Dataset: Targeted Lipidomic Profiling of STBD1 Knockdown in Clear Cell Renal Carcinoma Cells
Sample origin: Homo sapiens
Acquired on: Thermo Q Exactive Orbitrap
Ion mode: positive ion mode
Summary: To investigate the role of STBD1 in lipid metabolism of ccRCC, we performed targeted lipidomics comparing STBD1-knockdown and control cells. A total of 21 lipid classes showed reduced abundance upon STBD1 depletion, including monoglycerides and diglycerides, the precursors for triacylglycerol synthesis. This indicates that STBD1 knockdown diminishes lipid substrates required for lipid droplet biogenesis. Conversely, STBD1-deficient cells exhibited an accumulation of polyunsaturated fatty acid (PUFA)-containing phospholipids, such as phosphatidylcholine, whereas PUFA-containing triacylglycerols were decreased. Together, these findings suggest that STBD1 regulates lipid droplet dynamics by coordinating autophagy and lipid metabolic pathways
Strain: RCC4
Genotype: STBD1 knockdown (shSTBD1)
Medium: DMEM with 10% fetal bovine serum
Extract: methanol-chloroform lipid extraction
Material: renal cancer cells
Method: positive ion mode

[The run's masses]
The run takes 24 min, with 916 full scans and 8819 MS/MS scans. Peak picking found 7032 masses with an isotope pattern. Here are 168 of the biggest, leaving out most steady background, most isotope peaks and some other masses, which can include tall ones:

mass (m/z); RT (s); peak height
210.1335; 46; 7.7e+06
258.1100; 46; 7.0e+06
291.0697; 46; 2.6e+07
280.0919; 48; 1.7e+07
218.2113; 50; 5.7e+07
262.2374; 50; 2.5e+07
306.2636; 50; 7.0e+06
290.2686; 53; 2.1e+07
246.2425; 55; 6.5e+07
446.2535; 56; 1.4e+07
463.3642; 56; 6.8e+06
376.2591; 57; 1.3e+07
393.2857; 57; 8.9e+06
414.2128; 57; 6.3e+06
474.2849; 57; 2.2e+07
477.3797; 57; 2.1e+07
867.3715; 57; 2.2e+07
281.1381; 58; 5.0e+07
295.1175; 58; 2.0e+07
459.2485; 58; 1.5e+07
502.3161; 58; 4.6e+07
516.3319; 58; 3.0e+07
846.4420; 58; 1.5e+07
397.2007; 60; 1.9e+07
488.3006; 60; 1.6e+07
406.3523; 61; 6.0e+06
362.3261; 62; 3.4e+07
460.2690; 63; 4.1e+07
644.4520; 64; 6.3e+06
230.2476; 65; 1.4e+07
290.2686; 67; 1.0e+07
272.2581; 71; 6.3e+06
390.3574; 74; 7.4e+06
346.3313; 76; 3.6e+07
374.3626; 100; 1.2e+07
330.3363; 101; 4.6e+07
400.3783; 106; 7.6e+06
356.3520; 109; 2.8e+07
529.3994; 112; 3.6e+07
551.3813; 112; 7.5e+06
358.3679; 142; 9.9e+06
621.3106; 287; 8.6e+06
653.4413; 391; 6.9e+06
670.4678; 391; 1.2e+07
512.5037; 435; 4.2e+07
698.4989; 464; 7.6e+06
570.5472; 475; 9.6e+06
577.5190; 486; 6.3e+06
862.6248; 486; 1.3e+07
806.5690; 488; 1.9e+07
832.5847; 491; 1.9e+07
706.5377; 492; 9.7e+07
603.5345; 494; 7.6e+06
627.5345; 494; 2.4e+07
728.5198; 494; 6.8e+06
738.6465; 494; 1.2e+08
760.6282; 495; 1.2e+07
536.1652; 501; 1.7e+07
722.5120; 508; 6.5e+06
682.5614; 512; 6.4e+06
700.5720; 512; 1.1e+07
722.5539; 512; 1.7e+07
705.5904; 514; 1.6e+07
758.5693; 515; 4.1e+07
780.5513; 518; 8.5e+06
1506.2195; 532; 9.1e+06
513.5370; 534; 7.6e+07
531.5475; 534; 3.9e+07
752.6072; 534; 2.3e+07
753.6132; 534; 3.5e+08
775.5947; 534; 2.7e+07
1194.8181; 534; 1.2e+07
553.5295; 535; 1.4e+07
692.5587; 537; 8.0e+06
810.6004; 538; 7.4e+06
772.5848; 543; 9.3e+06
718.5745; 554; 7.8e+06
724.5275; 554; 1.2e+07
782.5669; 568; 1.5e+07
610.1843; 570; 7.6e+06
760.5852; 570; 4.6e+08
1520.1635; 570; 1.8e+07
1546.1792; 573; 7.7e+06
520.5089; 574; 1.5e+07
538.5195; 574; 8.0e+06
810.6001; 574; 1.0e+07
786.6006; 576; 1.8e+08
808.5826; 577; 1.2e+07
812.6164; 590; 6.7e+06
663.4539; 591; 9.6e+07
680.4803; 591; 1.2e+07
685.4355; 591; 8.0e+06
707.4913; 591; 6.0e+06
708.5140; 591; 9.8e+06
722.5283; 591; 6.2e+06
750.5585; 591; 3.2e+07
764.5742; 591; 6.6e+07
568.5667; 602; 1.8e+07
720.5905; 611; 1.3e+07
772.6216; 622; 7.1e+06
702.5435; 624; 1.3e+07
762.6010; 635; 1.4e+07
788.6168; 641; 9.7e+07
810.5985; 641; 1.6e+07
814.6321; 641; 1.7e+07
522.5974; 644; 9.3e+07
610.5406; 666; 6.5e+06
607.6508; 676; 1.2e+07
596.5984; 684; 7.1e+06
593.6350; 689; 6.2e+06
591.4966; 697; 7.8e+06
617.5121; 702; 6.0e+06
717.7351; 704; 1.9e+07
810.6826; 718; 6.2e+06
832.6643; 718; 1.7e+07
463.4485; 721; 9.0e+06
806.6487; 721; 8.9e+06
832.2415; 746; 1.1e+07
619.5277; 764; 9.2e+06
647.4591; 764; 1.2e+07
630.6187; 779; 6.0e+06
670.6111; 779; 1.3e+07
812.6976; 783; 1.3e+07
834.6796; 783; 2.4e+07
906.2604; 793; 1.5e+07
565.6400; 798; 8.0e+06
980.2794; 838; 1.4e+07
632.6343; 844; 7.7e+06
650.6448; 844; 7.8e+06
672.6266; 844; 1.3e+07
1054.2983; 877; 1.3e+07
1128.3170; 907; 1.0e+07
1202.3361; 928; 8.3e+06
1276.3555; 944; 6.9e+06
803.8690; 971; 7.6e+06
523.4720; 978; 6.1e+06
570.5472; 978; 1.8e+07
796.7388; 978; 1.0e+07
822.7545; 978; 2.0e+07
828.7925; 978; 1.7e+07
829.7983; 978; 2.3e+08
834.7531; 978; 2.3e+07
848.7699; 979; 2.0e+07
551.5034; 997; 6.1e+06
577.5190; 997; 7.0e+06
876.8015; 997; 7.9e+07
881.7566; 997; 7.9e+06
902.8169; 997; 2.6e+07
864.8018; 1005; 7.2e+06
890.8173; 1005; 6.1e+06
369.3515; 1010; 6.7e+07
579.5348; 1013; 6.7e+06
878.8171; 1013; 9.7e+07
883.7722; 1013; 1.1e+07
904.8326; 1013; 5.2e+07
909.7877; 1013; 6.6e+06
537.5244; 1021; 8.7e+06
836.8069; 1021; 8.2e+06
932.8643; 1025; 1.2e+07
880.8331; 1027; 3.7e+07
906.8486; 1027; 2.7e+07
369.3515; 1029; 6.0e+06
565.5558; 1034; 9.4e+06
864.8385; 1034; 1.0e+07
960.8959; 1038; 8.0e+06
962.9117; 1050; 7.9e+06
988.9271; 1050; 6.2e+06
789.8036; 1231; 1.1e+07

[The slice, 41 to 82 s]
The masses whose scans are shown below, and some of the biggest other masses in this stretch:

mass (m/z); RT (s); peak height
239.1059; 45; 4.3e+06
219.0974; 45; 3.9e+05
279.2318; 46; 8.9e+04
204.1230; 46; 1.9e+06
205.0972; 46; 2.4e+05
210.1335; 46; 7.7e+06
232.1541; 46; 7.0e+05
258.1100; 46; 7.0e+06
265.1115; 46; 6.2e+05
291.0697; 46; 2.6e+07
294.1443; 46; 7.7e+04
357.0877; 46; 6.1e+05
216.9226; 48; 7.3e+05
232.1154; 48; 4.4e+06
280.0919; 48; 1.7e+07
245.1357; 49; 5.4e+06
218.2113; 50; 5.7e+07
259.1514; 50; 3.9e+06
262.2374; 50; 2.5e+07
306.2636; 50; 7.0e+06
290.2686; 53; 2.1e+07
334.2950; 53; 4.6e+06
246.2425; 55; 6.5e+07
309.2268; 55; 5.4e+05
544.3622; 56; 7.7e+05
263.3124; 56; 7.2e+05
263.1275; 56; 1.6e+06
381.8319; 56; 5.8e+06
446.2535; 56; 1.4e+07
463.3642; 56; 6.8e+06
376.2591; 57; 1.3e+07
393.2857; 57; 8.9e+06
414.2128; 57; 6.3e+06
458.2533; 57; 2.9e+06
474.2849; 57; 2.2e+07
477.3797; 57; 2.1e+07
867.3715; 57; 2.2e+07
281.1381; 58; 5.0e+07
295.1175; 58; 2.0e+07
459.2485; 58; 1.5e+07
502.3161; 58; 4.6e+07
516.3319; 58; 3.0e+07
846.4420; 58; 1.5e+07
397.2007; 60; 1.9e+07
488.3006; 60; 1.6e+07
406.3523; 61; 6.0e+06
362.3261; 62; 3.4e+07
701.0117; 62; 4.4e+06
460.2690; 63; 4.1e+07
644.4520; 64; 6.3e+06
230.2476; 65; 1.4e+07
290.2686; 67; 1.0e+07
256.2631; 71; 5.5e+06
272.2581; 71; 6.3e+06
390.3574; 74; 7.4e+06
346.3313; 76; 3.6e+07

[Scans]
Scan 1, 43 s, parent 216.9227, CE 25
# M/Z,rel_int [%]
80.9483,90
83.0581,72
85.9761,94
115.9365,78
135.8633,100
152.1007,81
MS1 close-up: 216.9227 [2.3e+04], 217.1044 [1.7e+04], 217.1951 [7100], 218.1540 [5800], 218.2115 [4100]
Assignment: Likely inorganic or metal-containing ion. Confidence 0.65. The spectrum may be mixed.

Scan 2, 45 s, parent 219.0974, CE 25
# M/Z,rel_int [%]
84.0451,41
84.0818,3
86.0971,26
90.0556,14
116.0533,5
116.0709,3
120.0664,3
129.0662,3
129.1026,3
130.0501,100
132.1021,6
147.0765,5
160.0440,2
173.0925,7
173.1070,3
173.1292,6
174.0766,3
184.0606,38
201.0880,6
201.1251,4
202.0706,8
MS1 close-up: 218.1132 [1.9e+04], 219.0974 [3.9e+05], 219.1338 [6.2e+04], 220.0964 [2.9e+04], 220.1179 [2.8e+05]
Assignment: C8H15N2O5+; most likely C8H14N2O5 as [M+H]+. No structure assigned. Confidence 0.98.
Candidates for C8H14N2O5 [M+H]+, with the chance of each:
  N-lactoylglutamine, CC(O)C(=O)NC(CCC(N)=O)C(=O)O (0.40)
  Alanine glutamate, CC(N)C(=O)NC(CCC(=O)O)C(=O)O (0.13)
  something else (0.47)
Fragment ions:
  84.0451 = C4H6NO+
  86.0971 = C5H12N+
  90.0556 = C3H8NO2+
  130.0501 = C5H8NO3+ (loss of C3H7NO2)
  132.1021 = C6H14NO2+ (loss of C2HNO3)
  147.0765 = C5H11N2O3+ (loss of C3H4O2)
  173.0925 = C7H13N2O3+ (loss of CH2O2)
  184.0606 = C8H10NO4+ (loss of H2O + NH3)
  201.0880 = C8H13N2O4+ (loss of H2O)

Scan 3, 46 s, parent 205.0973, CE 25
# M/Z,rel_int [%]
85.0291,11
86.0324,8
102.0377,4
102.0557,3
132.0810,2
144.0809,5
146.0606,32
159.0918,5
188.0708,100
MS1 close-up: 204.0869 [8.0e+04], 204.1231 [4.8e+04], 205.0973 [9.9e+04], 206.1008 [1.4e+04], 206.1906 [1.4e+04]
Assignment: [M+H]+, C11H12N2O2, NC(Cc1c[nH]c2ccccc12)C(=O)O, Tryptophan [level 2] The isomer O=C(O)CNCc1c[nH]c2ccccc12 fits about as well.
Fragment ions:
  132.0810 = C9H10N+ (loss of C2H3NO2)
  144.0809 = C10H10N+ (loss of CH3NO2)
  146.0606 = C9H8NO+ (loss of C2H5NO)
  159.0918 = C10H11N2+ (loss of CH2O2)
  188.0708 = C11H10NO2+ (loss of NH3)

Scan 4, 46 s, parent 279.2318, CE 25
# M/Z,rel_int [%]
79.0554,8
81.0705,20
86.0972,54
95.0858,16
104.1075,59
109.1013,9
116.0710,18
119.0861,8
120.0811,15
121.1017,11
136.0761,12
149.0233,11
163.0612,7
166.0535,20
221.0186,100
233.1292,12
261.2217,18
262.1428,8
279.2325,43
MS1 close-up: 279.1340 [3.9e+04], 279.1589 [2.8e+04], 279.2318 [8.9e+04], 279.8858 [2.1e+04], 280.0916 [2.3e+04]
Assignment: Neutral losses: H2O to 261.2217. Low-mass fragments fit 121.1017 C9H13+, 119.0861 C9H11+, 109.1013 C8H13+, 95.0858 C7H11+, 86.0972 C5H12N+, 81.0705 C6H9+. Possible markers: 86.0972 (leucine or isoleucine immonium). Formula: undetermined. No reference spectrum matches.

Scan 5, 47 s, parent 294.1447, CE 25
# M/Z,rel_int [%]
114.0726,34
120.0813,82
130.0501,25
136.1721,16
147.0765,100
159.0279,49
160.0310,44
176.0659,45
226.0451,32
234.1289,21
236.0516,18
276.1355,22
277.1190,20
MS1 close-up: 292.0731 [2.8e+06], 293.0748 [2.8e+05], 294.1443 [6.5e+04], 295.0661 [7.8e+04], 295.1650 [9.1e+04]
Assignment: Neutral losses: NH3 to 277.1190, H2O to 276.1355. Low-mass fragments fit 130.0501 C5H8NO3+, 120.0813 C8H10N+. Possible markers: 120.0813 (phenylalanine immonium). Formula: undetermined. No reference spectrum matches.

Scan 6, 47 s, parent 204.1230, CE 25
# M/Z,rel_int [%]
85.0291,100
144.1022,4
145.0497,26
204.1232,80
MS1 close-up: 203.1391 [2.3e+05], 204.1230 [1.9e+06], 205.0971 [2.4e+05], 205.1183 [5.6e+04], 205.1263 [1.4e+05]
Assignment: Ion formula C9H18NO4+; adduct and structure open. Confidence 1.00. Class: Carboxylic acids and derivatives.
Fragment ions:
  85.0291 = C4H5O2+
  144.1022 = C7H14NO2+ (loss of C2H4O2)
  145.0497 = C6H9O4+ (loss of C3H9N)
  204.1232 = C9H18NO4+ precursor

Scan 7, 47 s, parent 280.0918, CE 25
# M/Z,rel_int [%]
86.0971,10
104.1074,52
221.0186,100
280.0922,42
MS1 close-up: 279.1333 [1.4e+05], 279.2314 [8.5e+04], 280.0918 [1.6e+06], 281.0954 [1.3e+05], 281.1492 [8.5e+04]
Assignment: C8H20NO6P, seen as [M+Na]+; assigned to Glycero-3-phosphocholine, C[N+](C)(C)CCOP(=O)([O-])OCC(O)CO.

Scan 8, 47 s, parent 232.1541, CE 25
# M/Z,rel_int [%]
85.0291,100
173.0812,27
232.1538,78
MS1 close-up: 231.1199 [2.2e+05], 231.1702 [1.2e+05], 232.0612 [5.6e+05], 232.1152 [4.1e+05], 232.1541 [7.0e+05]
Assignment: Ion formula C11H22NO4+; adduct and structure open. Confidence 1.00.
Fragment ions:
  85.0291 = C4H5O2+
  173.0812 = C8H13O4+ (loss of C3H9N)
  232.1538 = C11H22NO4+ precursor

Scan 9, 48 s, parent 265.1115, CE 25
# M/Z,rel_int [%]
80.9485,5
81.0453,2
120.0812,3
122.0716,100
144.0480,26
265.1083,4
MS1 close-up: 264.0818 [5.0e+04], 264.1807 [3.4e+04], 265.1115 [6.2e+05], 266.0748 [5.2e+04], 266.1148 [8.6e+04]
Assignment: Ion formula C12H17N4OS+; adduct and structure open. Confidence 1.00.
Fragment ions:
  122.0716 = C6H8N3+
  144.0480 = C6H10NOS+

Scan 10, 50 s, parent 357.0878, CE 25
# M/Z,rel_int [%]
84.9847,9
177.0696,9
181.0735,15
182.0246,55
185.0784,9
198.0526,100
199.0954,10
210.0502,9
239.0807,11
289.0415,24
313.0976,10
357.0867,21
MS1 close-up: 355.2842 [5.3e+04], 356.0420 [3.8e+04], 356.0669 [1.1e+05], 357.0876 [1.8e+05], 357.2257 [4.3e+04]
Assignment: [M+Na]+ of C16H18N2O4S: Penicillin G, CC1(C)SC2C(NC(=O)Cc3ccccc3)C(=O)N2C1C(=O)O, or an isomer much like it. Confidence 0.96.
Fragment ions:
  177.0696 = C6H13N2O2S+
  181.0735 = C9H11NO3+•
  198.0526 = C10H9NNaO2+
  239.0807 = C12H12N2NaO2+
  357.0867 = C16H18N2NaO4S+ precursor

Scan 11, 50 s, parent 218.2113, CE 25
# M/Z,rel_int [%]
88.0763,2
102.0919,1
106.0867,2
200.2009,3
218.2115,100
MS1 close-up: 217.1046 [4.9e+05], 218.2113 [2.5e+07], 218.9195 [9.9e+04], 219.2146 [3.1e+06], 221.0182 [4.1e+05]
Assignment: Ion formula C12H28NO2+; adduct and structure open. Confidence 1.00.
Fragment ions:
  200.2009 = C12H26NO+ (loss of H2O)
  218.2115 = C12H28NO2+ precursor

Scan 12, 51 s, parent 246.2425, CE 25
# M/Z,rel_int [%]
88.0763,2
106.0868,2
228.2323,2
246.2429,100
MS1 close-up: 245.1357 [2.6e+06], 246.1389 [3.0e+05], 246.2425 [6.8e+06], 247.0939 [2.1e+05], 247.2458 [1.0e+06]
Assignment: Ion formula C14H32NO2+; adduct and structure open. Confidence 1.00.

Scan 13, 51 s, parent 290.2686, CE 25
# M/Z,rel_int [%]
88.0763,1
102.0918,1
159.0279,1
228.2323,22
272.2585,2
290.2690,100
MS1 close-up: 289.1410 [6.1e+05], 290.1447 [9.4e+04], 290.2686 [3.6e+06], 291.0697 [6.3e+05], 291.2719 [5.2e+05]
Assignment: Ion formula C16H36NO3+; adduct and structure open.

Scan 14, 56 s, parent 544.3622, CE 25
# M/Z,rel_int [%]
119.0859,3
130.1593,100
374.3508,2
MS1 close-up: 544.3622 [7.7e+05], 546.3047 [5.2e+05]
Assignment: Low-mass fragments fit 130.1593 C8H20N+. Ranked ion formulas (unconfirmed): C32H50NO6+ 0.10. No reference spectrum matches.

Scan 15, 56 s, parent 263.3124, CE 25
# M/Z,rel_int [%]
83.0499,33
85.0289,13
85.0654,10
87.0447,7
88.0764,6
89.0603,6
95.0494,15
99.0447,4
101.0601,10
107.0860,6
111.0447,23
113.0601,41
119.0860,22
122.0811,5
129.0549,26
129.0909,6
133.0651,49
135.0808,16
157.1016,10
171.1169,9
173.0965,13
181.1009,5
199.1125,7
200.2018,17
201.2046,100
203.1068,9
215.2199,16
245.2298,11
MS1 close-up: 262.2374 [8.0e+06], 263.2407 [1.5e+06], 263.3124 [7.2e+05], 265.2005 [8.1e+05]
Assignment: Formula: undetermined. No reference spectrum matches. The spectrum may be mixed.

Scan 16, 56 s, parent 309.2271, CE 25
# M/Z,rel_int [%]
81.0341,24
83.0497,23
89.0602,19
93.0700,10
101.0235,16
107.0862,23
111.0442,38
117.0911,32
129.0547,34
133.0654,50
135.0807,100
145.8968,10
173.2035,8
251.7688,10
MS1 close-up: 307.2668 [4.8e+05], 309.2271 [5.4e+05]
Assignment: C15H33O6+; most likely C15H32O6 as [M+H]+. No structure assigned. A better scan would help confirm this. Confidence 0.86.
Candidates for C15H32O6 [M+H]+, with the chance of each:
  CCCOCCOCCOCCOCCOCCOCC (0.07)
  CCOCCOCCOCCCOCCOCCOCC (in silico) (0.06)
  OCCCOCCCOCCCOCCCOCCCO (0.05)
  something else (0.82)
Fragment ions:
  81.0341 = C5H5O+
  83.0497 = C5H7O+
  89.0602 = C4H9O2+
  93.0700 = C7H9+
  101.0235 = C4H5O3+
  107.0862 = C8H11+
  111.0442 = C6H7O2+
  117.0911 = C6H13O2+
  129.0547 = C6H9O3+
  133.0654 = C9H9O+
  135.0807 = C9H11O+

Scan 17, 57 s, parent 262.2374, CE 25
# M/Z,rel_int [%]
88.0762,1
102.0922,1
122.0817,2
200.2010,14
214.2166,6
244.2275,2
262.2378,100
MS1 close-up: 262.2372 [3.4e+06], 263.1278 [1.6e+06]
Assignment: Tentatively 2-[2-(2-hydroxyethoxy)ethyl-octylamino]ethanol, CCCCCCCCN(CCO)CCOCCO (C14H31NO3, [M+H]+). Confidence 0.64. Class: Organonitrogen compounds. A better scan would help confirm this.
Candidates for C14H31NO3 [M+H]+, with the chance of each:
  2-[2-(2-hydroxyethoxy)ethyl-octylamino]ethanol, CCCCCCCCN(CCO)CCOCCO (0.64)
  something else (0.36)
Fragment ions:
  88.0762 = C4H10NO+
  102.0922 = C5H12NO+
  122.0817 = C4H12NO3+
  200.2010 = C12H26NO+ (loss of C2H6O2)
  214.2166 = C13H28NO+ (loss of CH4O2)
  244.2275 = C14H30NO2+ (loss of H2O)
  262.2378 = C14H32NO3+ precursor

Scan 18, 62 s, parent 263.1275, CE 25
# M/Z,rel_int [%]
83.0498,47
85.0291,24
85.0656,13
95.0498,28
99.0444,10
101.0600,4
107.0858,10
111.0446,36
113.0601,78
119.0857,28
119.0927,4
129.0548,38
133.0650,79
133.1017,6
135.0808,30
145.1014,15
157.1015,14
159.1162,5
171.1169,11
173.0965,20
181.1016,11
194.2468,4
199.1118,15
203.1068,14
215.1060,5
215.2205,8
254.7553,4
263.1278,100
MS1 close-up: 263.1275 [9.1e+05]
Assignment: Ion formula C15H19O4+; adduct and structure open. Confidence 0.99.
Fragment ions:
  83.0498 = C5H7O+
  85.0291 = C4H5O2+
  85.0656 = C5H9O+
  95.0498 = C6H7O+
  99.0444 = C5H7O2+
  101.0600 = C5H9O2+
  107.0858 = C8H11+
  111.0446 = C6H7O2+
  113.0601 = C6H9O2+
  119.0857 = C9H11+
  129.0548 = C6H9O3+
  133.0650 = C9H9O+
  133.1017 = C10H13+
  135.0808 = C9H11O+
  145.1014 = C11H13+
  157.1015 = C12H13+
  171.1169 = C13H15+ (loss of C2H4O4)
  173.0965 = C12H13O+ (loss of C3H6O3)
  181.1016 = C14H13+
  199.1118 = C14H15O+ (loss of CH2O2 + H2O)
  203.1068 = C13H15O2+ (loss of C2H4O2)
  263.1278 = C15H19O4+ precursor

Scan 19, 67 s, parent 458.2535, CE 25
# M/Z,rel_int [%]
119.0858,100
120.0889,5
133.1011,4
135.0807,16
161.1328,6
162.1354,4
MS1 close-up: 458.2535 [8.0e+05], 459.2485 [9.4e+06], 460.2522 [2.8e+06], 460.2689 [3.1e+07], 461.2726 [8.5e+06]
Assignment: Low-mass fragments fit 161.1328 C12H17+, 135.0807 C9H11O+, 119.0858 C9H11+. Formula: undetermined. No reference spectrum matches.

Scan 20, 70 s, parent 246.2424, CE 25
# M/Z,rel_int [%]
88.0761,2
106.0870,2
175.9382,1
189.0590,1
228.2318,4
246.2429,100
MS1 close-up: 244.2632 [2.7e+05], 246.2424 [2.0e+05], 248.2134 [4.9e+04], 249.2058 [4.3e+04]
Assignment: Ion formula probably C14H32NO2+.

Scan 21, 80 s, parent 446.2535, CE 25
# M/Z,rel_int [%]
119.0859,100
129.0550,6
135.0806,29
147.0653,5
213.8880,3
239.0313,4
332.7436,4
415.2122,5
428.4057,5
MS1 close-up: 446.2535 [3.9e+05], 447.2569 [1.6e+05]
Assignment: C25H36NO6+; most likely C25H32O6 as [M+NH4]+. No structure assigned. Confidence 0.88.
Candidates for C25H32O6 [M+NH4]+, with the chance of each:
  Cc1ccc(C2OC(C(O)CO)C3OC(c4ccc(C)c(C)c4)OC(C)C3O2)cc1C (0.13)
  Cc1ccc(C2OC3COC(c4ccc(C(C)C)cc4)OC3C(C(O)CO)O2)cc1C (0.09)
  Cc1ccc(C2OCC3OC(c4ccc(C(C)C)cc4)OC(C(O)CO)C3O2)cc1C (0.05)
  something else (0.73)
Fragment ions:
  119.0859 = C9H11+
  129.0550 = C6H9O3+
  135.0806 = C9H11O+
  147.0653 = C6H11O4+
  415.2122 = C24H31O6+ (loss of CH5N)

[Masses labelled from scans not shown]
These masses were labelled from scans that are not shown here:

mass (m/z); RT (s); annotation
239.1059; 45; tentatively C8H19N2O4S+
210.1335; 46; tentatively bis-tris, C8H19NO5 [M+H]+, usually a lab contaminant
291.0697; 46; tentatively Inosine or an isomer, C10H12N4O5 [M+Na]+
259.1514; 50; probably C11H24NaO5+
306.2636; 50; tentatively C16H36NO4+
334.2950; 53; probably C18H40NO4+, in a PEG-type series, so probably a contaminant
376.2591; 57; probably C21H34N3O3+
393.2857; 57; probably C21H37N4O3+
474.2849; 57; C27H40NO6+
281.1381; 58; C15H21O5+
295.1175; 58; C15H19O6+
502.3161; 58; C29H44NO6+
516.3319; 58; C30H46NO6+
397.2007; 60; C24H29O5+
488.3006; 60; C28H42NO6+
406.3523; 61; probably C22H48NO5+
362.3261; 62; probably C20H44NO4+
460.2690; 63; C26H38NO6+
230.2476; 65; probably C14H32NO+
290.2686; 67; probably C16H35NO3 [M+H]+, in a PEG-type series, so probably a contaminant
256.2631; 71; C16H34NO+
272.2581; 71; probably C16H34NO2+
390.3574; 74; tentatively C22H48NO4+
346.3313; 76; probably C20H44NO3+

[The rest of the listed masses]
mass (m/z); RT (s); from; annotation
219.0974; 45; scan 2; probably C8H14N2O5 [M+H]+
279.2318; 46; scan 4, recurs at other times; not assigned (perhaps background, or a peak's tail)
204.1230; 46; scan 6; C9H18NO4+
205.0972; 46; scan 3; putatively Tryptophan or an isomer, C11H12N2O2 [M+H]+
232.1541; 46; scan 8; C11H22NO4+
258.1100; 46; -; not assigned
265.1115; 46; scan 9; C12H17N4OS+
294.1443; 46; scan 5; not assigned
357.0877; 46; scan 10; Penicillin G or an isomer, C16H18N2O4S [M+Na]+
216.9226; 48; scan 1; probably an inorganic or metal-containing ion
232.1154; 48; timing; probably [M+Na]+ of the molecule that gives 210.1335 (tentatively bis-tris), usually a lab contaminant
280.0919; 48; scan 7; likely Glycero-3-phosphocholine, C8H20NO6P [M+Na]+
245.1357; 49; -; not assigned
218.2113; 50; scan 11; C12H28NO2+
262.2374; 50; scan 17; tentatively 2-[2-(2-hydroxyethoxy)ethyl-octylamino]ethanol, C14H31NO3 [M+H]+, usually a lab contaminant
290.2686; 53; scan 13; probably C16H36NO3+, in a PEG-type series, so probably a contaminant
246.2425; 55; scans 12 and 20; C14H32NO2+, in a PEG-type series, so probably a contaminant
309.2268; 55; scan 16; probably C15H32O6 [M+H]+
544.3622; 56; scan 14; not assigned
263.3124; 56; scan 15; not assigned
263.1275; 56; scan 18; C15H19O4+
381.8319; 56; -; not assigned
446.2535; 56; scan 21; probably C25H32O6 [M+NH4]+
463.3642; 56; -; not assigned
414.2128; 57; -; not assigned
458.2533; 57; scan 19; not assigned
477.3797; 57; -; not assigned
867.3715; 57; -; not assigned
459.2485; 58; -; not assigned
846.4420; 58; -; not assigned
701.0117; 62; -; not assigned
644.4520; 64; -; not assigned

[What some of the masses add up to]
- At 46 s, 2 masses probably come from one molecule, tentatively bis-tris (C8H19NO5), usually a lab contaminant: 210.1335 [M+H]+ and 232.1154 [M+Na]+.